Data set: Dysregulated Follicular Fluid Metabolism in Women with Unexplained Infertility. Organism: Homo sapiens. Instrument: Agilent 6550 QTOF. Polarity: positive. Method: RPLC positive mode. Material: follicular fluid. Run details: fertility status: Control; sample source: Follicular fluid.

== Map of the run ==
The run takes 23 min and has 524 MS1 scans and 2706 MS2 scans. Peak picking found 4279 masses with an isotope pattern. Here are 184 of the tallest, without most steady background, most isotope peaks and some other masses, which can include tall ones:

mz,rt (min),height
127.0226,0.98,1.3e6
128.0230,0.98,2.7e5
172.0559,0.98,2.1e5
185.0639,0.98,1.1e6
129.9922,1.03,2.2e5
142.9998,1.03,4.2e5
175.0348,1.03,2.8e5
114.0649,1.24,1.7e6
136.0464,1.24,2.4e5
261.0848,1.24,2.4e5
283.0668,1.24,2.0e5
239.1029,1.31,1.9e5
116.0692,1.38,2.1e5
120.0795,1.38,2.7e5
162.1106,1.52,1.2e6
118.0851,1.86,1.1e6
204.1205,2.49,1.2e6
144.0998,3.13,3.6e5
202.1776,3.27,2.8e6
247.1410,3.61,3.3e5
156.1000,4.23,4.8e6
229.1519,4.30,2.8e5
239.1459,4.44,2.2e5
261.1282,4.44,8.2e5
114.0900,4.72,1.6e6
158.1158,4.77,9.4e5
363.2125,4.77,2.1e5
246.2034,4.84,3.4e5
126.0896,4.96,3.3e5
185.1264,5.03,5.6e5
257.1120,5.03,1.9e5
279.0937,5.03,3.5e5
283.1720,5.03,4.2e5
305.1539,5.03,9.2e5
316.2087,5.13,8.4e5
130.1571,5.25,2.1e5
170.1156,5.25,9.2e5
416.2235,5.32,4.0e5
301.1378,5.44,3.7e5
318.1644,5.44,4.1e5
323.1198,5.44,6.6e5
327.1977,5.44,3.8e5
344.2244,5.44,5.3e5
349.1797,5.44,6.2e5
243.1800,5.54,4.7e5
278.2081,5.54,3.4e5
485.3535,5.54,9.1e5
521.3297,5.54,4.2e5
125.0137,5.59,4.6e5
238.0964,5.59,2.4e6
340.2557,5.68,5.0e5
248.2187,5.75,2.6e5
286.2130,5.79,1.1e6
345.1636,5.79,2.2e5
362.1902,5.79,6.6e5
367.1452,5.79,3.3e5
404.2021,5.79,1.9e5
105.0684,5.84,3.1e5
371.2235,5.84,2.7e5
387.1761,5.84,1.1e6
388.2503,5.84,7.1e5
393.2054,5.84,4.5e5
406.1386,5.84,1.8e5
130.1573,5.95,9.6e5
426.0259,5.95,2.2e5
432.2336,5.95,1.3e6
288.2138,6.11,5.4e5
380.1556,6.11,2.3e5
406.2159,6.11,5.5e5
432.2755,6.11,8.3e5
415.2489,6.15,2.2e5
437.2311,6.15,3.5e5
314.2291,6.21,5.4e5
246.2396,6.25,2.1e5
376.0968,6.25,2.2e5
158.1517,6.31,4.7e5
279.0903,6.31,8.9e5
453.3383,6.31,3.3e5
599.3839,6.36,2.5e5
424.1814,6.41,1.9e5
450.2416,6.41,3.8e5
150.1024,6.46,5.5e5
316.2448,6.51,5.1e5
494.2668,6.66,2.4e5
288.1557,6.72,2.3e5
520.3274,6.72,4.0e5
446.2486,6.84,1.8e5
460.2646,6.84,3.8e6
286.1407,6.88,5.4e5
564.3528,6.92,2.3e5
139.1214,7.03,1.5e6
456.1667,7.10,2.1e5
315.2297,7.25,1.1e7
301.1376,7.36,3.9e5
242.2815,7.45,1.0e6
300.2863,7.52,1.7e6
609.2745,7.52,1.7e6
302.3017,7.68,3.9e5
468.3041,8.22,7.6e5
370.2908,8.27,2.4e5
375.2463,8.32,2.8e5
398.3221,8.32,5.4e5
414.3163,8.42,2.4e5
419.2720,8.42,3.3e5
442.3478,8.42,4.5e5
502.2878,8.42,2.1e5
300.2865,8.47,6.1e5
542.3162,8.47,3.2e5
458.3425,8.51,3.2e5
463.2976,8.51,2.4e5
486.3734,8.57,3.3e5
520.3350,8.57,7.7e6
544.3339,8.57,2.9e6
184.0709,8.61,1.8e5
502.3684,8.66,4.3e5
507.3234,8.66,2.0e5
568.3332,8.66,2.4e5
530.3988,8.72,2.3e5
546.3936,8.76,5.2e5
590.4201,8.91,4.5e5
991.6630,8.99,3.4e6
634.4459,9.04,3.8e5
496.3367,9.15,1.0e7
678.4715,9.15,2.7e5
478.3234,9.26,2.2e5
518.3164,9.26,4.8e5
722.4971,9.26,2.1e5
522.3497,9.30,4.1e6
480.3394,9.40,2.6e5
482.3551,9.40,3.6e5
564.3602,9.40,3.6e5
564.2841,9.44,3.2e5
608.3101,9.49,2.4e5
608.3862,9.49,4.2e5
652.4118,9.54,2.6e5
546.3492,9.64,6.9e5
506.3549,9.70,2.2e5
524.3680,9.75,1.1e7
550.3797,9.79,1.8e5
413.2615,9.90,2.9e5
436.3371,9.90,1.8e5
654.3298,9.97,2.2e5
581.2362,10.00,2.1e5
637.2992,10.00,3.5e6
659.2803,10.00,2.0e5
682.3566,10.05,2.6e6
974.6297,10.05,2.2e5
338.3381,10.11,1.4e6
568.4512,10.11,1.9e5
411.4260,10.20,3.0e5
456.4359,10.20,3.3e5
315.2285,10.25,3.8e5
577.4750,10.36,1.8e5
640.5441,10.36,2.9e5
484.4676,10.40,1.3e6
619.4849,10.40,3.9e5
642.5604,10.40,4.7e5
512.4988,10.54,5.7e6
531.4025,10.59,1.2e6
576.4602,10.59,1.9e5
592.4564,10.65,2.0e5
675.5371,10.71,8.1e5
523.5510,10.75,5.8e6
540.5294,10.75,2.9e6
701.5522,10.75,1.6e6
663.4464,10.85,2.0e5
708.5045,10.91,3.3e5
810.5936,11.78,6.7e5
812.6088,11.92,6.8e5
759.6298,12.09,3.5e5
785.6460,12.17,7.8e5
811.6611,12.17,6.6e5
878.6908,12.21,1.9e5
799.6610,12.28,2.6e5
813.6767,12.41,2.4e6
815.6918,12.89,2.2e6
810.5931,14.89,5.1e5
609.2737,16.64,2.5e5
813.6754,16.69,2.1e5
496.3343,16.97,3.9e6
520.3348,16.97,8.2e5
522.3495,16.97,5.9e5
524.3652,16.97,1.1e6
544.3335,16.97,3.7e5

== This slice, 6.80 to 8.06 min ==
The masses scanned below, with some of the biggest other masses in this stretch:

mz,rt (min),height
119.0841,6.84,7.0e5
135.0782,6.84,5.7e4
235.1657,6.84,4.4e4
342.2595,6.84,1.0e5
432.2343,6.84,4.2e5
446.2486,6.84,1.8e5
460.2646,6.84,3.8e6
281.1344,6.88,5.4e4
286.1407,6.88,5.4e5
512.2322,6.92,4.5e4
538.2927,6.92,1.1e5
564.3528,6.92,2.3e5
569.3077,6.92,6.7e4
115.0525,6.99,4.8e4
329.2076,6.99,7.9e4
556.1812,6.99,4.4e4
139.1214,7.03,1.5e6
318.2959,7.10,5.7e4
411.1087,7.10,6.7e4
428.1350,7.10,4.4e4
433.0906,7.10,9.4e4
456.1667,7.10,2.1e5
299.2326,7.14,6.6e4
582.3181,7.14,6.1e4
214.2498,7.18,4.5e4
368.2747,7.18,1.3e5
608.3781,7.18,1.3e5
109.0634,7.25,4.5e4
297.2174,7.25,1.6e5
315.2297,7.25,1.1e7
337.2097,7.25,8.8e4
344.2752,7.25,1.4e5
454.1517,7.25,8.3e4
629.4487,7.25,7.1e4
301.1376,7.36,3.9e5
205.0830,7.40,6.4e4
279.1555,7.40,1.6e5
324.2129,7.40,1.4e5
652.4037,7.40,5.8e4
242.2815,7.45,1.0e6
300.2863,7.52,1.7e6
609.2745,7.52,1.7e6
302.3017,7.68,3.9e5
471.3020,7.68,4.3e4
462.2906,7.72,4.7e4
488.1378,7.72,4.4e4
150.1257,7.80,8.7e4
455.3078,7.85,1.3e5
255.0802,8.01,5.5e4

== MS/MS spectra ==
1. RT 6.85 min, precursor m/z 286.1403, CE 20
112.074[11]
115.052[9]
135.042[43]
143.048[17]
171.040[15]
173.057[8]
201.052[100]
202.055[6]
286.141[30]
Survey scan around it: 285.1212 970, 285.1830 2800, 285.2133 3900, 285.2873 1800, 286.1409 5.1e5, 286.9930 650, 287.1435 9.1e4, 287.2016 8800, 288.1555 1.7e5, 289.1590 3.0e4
Likely Piperine, O=C(C=CC=Cc1ccc2c(c1)OCO2)N1CCCCC1 (C17H19NO3, [M+H]+). Class: Benzodioxoles. A better scan would help confirm this.
Candidates for C17H19NO3 [M+H]+, with the chance of each:
  Piperine, O=C(C=CC=Cc1ccc2c(c1)OCO2)N1CCCCC1: 85%
  something else: 15%
Peak assignments:
  112.074 = C6H10NO+ (*C(=O)N1CCCCC1)
  143.048 = C10H7O+
  173.057 = C11H9O2+ (*C=CC=Cc1ccc2c(c1)OCO2)
  201.052 = C12H9O3+ (*C(=O)C=CC=Cc1ccc2c(c1)OCO2)
  286.141 = precursor

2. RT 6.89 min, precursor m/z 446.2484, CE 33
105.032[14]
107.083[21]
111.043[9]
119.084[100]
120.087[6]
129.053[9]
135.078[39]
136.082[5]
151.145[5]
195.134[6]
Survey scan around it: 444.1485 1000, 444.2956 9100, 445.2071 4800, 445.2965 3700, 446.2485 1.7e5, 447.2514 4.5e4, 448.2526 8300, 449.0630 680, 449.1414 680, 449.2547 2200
C25H36NO6+; most likely C25H32O6 as [M+NH4]+. No structure assigned.
Candidates for C25H32O6 [M+NH4]+, with the chance of each:
  Cc1ccc(C2OC(C(O)CO)C3OC(c4ccc(C)c(C)c4)OC(C)C3O2)cc1C: 13%
  Cc1ccc(C2OC3COC(c4ccc(C(C)C)cc4)OC3C(C(O)CO)O2)cc1C: 9%
  Cc1ccc(C2OCC3OC(c4ccc(C(C)C)cc4)OC(C(O)CO)C3O2)cc1C: 5%
  something else: 73%
Peak assignments:
  105.032 = C7H5O+
  111.043 = C6H7O2+
  119.084 = C9H11+
  129.053 = C6H9O3+
  135.078 = C9H11O+

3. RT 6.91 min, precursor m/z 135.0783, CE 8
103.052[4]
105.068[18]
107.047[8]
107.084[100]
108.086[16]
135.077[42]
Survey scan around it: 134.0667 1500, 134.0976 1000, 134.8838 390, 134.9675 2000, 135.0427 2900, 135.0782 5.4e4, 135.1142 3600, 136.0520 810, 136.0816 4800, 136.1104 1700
Appears at about the same time as scan 2, which has this ion among its fragments, so it may be a piece broken off in the ion source. From this scan alone: Precursor loses CO to 107.084, CH2O to 105.068. Fragments with one fitting formula: 107.084 C8H11+. Formula: undetermined. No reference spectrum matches.

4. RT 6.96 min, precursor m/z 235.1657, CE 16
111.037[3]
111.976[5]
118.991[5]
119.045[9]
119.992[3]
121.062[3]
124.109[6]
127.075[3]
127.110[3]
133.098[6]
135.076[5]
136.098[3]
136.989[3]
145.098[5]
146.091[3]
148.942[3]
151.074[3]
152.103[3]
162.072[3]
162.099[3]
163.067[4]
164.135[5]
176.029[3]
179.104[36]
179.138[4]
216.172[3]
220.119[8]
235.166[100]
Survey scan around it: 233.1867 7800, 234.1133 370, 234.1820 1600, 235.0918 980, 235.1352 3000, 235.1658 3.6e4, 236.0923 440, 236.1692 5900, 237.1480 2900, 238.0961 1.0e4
Precursor loses C4H8 to 179.104. Fragments with one fitting formula: 127.075 C7H11O2+. Formula: undetermined. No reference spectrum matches.

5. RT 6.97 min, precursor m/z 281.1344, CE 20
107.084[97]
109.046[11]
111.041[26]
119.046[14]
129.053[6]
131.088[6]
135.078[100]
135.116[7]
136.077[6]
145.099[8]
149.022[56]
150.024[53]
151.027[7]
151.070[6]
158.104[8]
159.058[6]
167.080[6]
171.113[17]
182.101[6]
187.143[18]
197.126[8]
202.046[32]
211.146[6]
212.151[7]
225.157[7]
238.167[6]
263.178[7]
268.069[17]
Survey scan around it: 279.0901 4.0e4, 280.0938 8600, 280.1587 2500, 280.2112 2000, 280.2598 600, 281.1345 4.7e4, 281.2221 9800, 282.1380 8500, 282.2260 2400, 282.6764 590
Precursor loses C6H10O4 to 135.078. Fragments with one fitting formula: 145.099 C11H13+, 135.116 C10H15+, 107.084 C8H11+. Formula: undetermined. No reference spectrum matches.

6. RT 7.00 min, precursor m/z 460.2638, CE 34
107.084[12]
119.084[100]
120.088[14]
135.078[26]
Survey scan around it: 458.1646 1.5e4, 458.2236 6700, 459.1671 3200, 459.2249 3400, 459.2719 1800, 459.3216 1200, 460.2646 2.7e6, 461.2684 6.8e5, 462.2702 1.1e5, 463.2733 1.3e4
Ion formula C26H38NO6+; adduct and structure open. A better scan would help confirm this.
Peak assignments:
  107.084 = C8H11+
  119.084 = C9H11+

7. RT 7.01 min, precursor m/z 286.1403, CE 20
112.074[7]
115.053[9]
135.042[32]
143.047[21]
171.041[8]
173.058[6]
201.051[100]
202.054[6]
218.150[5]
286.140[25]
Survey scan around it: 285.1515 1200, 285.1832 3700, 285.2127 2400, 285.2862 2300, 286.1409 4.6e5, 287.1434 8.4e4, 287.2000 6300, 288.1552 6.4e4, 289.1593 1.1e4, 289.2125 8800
Ion formula C17H20NO3+; adduct and structure open. A better scan would help confirm this. Much of the strong signal is not assigned to this ion.

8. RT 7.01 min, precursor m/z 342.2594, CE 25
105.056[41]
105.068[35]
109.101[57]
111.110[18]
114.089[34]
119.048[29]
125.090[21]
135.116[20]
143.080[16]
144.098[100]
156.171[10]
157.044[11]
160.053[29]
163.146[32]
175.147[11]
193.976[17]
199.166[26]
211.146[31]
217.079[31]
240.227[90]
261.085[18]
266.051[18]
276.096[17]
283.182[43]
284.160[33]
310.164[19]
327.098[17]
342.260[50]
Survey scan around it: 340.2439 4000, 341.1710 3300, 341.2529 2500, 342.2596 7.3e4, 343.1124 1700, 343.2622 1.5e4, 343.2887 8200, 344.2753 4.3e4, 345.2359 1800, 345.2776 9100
Best ion formula, uncertain: C19H36NO4+. A better scan would help confirm this. Much of the strong signal is not assigned to this ion.

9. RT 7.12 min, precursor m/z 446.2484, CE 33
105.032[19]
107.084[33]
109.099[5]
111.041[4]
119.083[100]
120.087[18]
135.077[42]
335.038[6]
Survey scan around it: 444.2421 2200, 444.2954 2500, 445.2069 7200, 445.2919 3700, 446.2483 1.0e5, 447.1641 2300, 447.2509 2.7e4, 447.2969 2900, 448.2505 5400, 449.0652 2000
Ion formula C25H36NO6+; adduct and structure open. A better scan would help confirm this. Much of the strong signal is not assigned to this ion.

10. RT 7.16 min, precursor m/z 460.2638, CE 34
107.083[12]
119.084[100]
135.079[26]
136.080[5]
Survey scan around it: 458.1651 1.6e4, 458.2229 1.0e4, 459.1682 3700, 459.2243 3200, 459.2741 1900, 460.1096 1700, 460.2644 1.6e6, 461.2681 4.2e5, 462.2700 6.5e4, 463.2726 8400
Ion formula C26H38NO6+; adduct and structure open. A better scan would help confirm this.
Peak assignments:
  119.084 = C9H11+
  135.079 = C9H11O+

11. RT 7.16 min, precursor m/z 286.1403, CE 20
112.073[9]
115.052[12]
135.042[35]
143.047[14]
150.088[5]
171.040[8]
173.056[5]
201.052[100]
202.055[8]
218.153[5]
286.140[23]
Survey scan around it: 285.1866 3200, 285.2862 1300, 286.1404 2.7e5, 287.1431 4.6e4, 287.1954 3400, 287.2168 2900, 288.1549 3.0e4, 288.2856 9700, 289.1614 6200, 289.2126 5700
Ion formula C17H20NO3+; adduct and structure open. A better scan would help confirm this. Much of the strong signal is not assigned to this ion.

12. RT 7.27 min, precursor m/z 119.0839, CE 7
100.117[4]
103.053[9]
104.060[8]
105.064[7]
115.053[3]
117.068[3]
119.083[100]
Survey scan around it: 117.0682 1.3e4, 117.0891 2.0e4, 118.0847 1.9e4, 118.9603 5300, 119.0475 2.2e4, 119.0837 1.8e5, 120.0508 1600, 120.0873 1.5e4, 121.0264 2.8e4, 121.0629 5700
This mass peaks at the same time as that of scan 6, whose fragments include this mass, so it may be a piece formed before the scan. Without that clue: Ion formula C9H11+; adduct and structure open. A better scan would help confirm this.

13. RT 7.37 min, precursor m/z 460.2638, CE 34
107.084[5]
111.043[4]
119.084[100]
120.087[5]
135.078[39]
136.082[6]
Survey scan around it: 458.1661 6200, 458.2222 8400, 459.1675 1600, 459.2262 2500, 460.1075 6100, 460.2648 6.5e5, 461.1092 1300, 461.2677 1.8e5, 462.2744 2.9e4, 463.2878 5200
Ion formula C26H38NO6+; adduct and structure open. A better scan would help confirm this.
Peak assignments:
  107.084 = C8H11+
  111.043 = C6H7O2+
  119.084 = C9H11+
  135.078 = C9H11O+

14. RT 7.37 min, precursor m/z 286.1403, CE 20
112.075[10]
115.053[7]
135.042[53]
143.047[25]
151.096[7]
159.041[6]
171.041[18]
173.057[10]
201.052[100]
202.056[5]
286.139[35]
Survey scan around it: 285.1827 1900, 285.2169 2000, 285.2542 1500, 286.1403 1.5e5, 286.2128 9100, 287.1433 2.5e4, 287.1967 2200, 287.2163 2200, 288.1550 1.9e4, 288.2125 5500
Ion formula C17H20NO3+; adduct and structure open. A better scan would help confirm this. Much of the strong signal is not assigned to this ion.

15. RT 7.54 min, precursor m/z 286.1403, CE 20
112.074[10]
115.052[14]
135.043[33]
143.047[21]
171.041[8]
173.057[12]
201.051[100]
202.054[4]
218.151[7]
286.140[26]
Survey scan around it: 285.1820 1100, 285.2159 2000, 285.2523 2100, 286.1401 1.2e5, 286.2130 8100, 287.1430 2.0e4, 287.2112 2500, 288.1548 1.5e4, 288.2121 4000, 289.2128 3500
Ion formula C17H20NO3+; adduct and structure open. A better scan would help confirm this. Much of the strong signal is not assigned to this ion.

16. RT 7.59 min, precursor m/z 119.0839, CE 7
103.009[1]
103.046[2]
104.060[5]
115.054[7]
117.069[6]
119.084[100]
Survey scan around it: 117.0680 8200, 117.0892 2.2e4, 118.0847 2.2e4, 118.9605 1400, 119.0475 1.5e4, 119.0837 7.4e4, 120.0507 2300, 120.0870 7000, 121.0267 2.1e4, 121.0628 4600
This mass peaks at the same time as that of scan 6, which has this ion among its fragments, so it may be a piece formed before the scan. Going by this scan only: Ion formula C9H11+; adduct and structure open. A better scan would help confirm this.

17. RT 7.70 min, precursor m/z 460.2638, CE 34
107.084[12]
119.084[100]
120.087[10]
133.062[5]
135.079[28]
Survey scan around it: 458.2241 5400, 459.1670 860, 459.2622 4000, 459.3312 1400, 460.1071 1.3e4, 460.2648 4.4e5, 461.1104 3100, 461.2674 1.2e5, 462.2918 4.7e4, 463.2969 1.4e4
Ion formula C26H38NO6+; adduct and structure open. A better scan would help confirm this.
Peak assignments:
  107.084 = C8H11+
  119.084 = C9H11+
  135.079 = C9H11O+

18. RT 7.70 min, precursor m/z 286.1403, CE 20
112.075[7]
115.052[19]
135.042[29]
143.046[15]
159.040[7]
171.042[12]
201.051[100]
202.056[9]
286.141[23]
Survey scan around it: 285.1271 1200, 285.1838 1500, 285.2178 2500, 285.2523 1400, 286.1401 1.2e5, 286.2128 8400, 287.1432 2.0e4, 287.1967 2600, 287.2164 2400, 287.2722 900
Ion formula C17H20NO3+; adduct and structure open. A better scan would help confirm this. Much of the strong signal is not assigned to this ion.

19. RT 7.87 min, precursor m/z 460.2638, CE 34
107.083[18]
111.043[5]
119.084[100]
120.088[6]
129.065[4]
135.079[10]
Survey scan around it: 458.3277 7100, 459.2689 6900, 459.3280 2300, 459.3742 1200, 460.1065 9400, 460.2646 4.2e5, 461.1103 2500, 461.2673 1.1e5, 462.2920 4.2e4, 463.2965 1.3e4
Best ion formula, uncertain: C26H38NO6+. A better scan would help confirm this.
Peak assignments:
  111.043 = C6H7O2+
  119.084 = C9H11+
  135.079 = C9H11O+

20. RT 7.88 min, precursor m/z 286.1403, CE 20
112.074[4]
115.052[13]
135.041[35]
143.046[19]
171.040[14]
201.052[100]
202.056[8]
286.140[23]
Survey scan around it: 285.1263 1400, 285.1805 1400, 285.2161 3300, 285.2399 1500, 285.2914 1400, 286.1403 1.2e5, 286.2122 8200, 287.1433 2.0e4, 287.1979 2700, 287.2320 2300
Ion formula C17H20NO3+; adduct and structure open. A better scan would help confirm this.
Peak assignments:
  112.074 = C6H10NO+
  201.052 = C12H9O3+ (C5H11N lost)
  286.140 = precursor

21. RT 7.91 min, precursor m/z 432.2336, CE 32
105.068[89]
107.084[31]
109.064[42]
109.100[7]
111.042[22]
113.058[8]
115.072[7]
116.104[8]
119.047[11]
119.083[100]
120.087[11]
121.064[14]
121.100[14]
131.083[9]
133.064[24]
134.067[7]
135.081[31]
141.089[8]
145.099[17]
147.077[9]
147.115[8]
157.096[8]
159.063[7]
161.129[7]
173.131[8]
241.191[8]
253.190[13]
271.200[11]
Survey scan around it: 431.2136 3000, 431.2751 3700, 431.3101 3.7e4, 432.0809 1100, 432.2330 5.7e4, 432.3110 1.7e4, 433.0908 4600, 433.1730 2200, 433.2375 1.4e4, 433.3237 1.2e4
Best ion formula, uncertain: C24H34NO6+. A better scan would help confirm this. Much of the strong signal is not assigned to this ion.

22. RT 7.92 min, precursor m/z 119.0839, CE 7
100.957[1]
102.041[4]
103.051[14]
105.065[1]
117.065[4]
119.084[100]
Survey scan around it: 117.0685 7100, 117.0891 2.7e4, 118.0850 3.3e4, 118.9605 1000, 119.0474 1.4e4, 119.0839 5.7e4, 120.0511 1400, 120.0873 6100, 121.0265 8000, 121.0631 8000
This mass peaks at the same time as that of scan 6, which has this ion among its fragments, so it may be a piece formed before the scan. From this scan alone: Ion formula C9H11+; adduct and structure open. A better scan would help confirm this.

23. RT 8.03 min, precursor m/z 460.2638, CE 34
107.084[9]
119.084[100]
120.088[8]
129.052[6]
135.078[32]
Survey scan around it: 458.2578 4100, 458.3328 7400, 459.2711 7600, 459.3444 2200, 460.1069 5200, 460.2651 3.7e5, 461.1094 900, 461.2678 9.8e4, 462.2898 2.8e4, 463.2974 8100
Best ion formula, uncertain: C26H38NO6+. A better scan would help confirm this.
Peak assignments:
  107.084 = C8H11+
  119.084 = C9H11+

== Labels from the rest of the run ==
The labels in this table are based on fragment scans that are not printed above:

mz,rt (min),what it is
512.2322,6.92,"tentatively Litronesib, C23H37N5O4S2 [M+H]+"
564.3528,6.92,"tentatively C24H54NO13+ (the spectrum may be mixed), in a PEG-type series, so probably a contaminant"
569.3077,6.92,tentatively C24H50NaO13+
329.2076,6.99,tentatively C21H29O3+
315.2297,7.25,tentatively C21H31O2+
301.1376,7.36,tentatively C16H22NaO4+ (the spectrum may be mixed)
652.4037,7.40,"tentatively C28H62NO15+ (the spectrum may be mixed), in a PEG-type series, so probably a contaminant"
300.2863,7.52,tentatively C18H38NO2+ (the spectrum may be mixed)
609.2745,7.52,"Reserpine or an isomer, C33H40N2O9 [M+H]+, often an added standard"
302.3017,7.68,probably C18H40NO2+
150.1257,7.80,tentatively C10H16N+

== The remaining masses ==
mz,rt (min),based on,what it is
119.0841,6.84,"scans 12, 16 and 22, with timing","C9H11+, probably an in-source fragment of the molecule that gives 460.2646 (C26H38NO6+)"
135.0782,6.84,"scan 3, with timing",probably an in-source fragment of the molecule that gives 446.2486 (C25H32O6)
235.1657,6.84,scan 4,not assigned
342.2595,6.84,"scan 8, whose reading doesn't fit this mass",not assigned
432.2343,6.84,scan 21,tentatively C24H34NO6+ (the spectrum may be mixed)
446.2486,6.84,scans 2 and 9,probably C25H32O6 [M+NH4]+
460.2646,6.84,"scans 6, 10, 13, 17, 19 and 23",probably C26H38NO6+
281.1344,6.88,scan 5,not assigned
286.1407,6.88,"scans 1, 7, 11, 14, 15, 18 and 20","likely Piperine, C17H19NO3 [M+H]+"
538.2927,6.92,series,"likely a PEG-type polymer or detergent, one of a series with steps of C2H4O"
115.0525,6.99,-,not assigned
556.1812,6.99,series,"likely a PEG-type polymer or detergent, one of a series with steps of C2H4O"
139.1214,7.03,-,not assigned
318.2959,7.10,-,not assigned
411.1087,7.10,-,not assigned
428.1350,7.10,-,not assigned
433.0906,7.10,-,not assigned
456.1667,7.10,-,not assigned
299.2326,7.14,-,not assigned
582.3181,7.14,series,"likely a PEG-type polymer or detergent, one of a series with steps of C2H4O"
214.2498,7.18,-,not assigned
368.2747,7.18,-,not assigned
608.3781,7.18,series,"likely a PEG-type polymer or detergent, one of a series with steps of C2H4O"
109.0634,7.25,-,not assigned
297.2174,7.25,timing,probably [M+H-H2O]+ of the molecule that gives 315.2297 (tentatively C21H30O2)
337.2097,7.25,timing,probably [M+Na]+ of the molecule that gives 315.2297 (tentatively C21H30O2)
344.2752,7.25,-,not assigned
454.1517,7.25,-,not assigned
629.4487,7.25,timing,probably [2M+H]+ of the molecule that gives 315.2297 (tentatively C21H30O2)
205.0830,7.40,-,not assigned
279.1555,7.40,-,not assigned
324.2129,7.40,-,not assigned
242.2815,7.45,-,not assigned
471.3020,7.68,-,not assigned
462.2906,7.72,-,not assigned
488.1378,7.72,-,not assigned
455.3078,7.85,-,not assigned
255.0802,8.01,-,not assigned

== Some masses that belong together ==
- At 6.84 min, 2 masses probably come from one molecule, C25H32O6: 446.2486 [M+NH4]+ and 135.0782 fragment.
- At 7.25 min, 4 masses probably come from one molecule, C21H30O2: 315.2297 [M+H]+, 337.2097 [M+Na]+, 297.2174 [M+H-H2O]+ and 629.4487 [2M+H]+.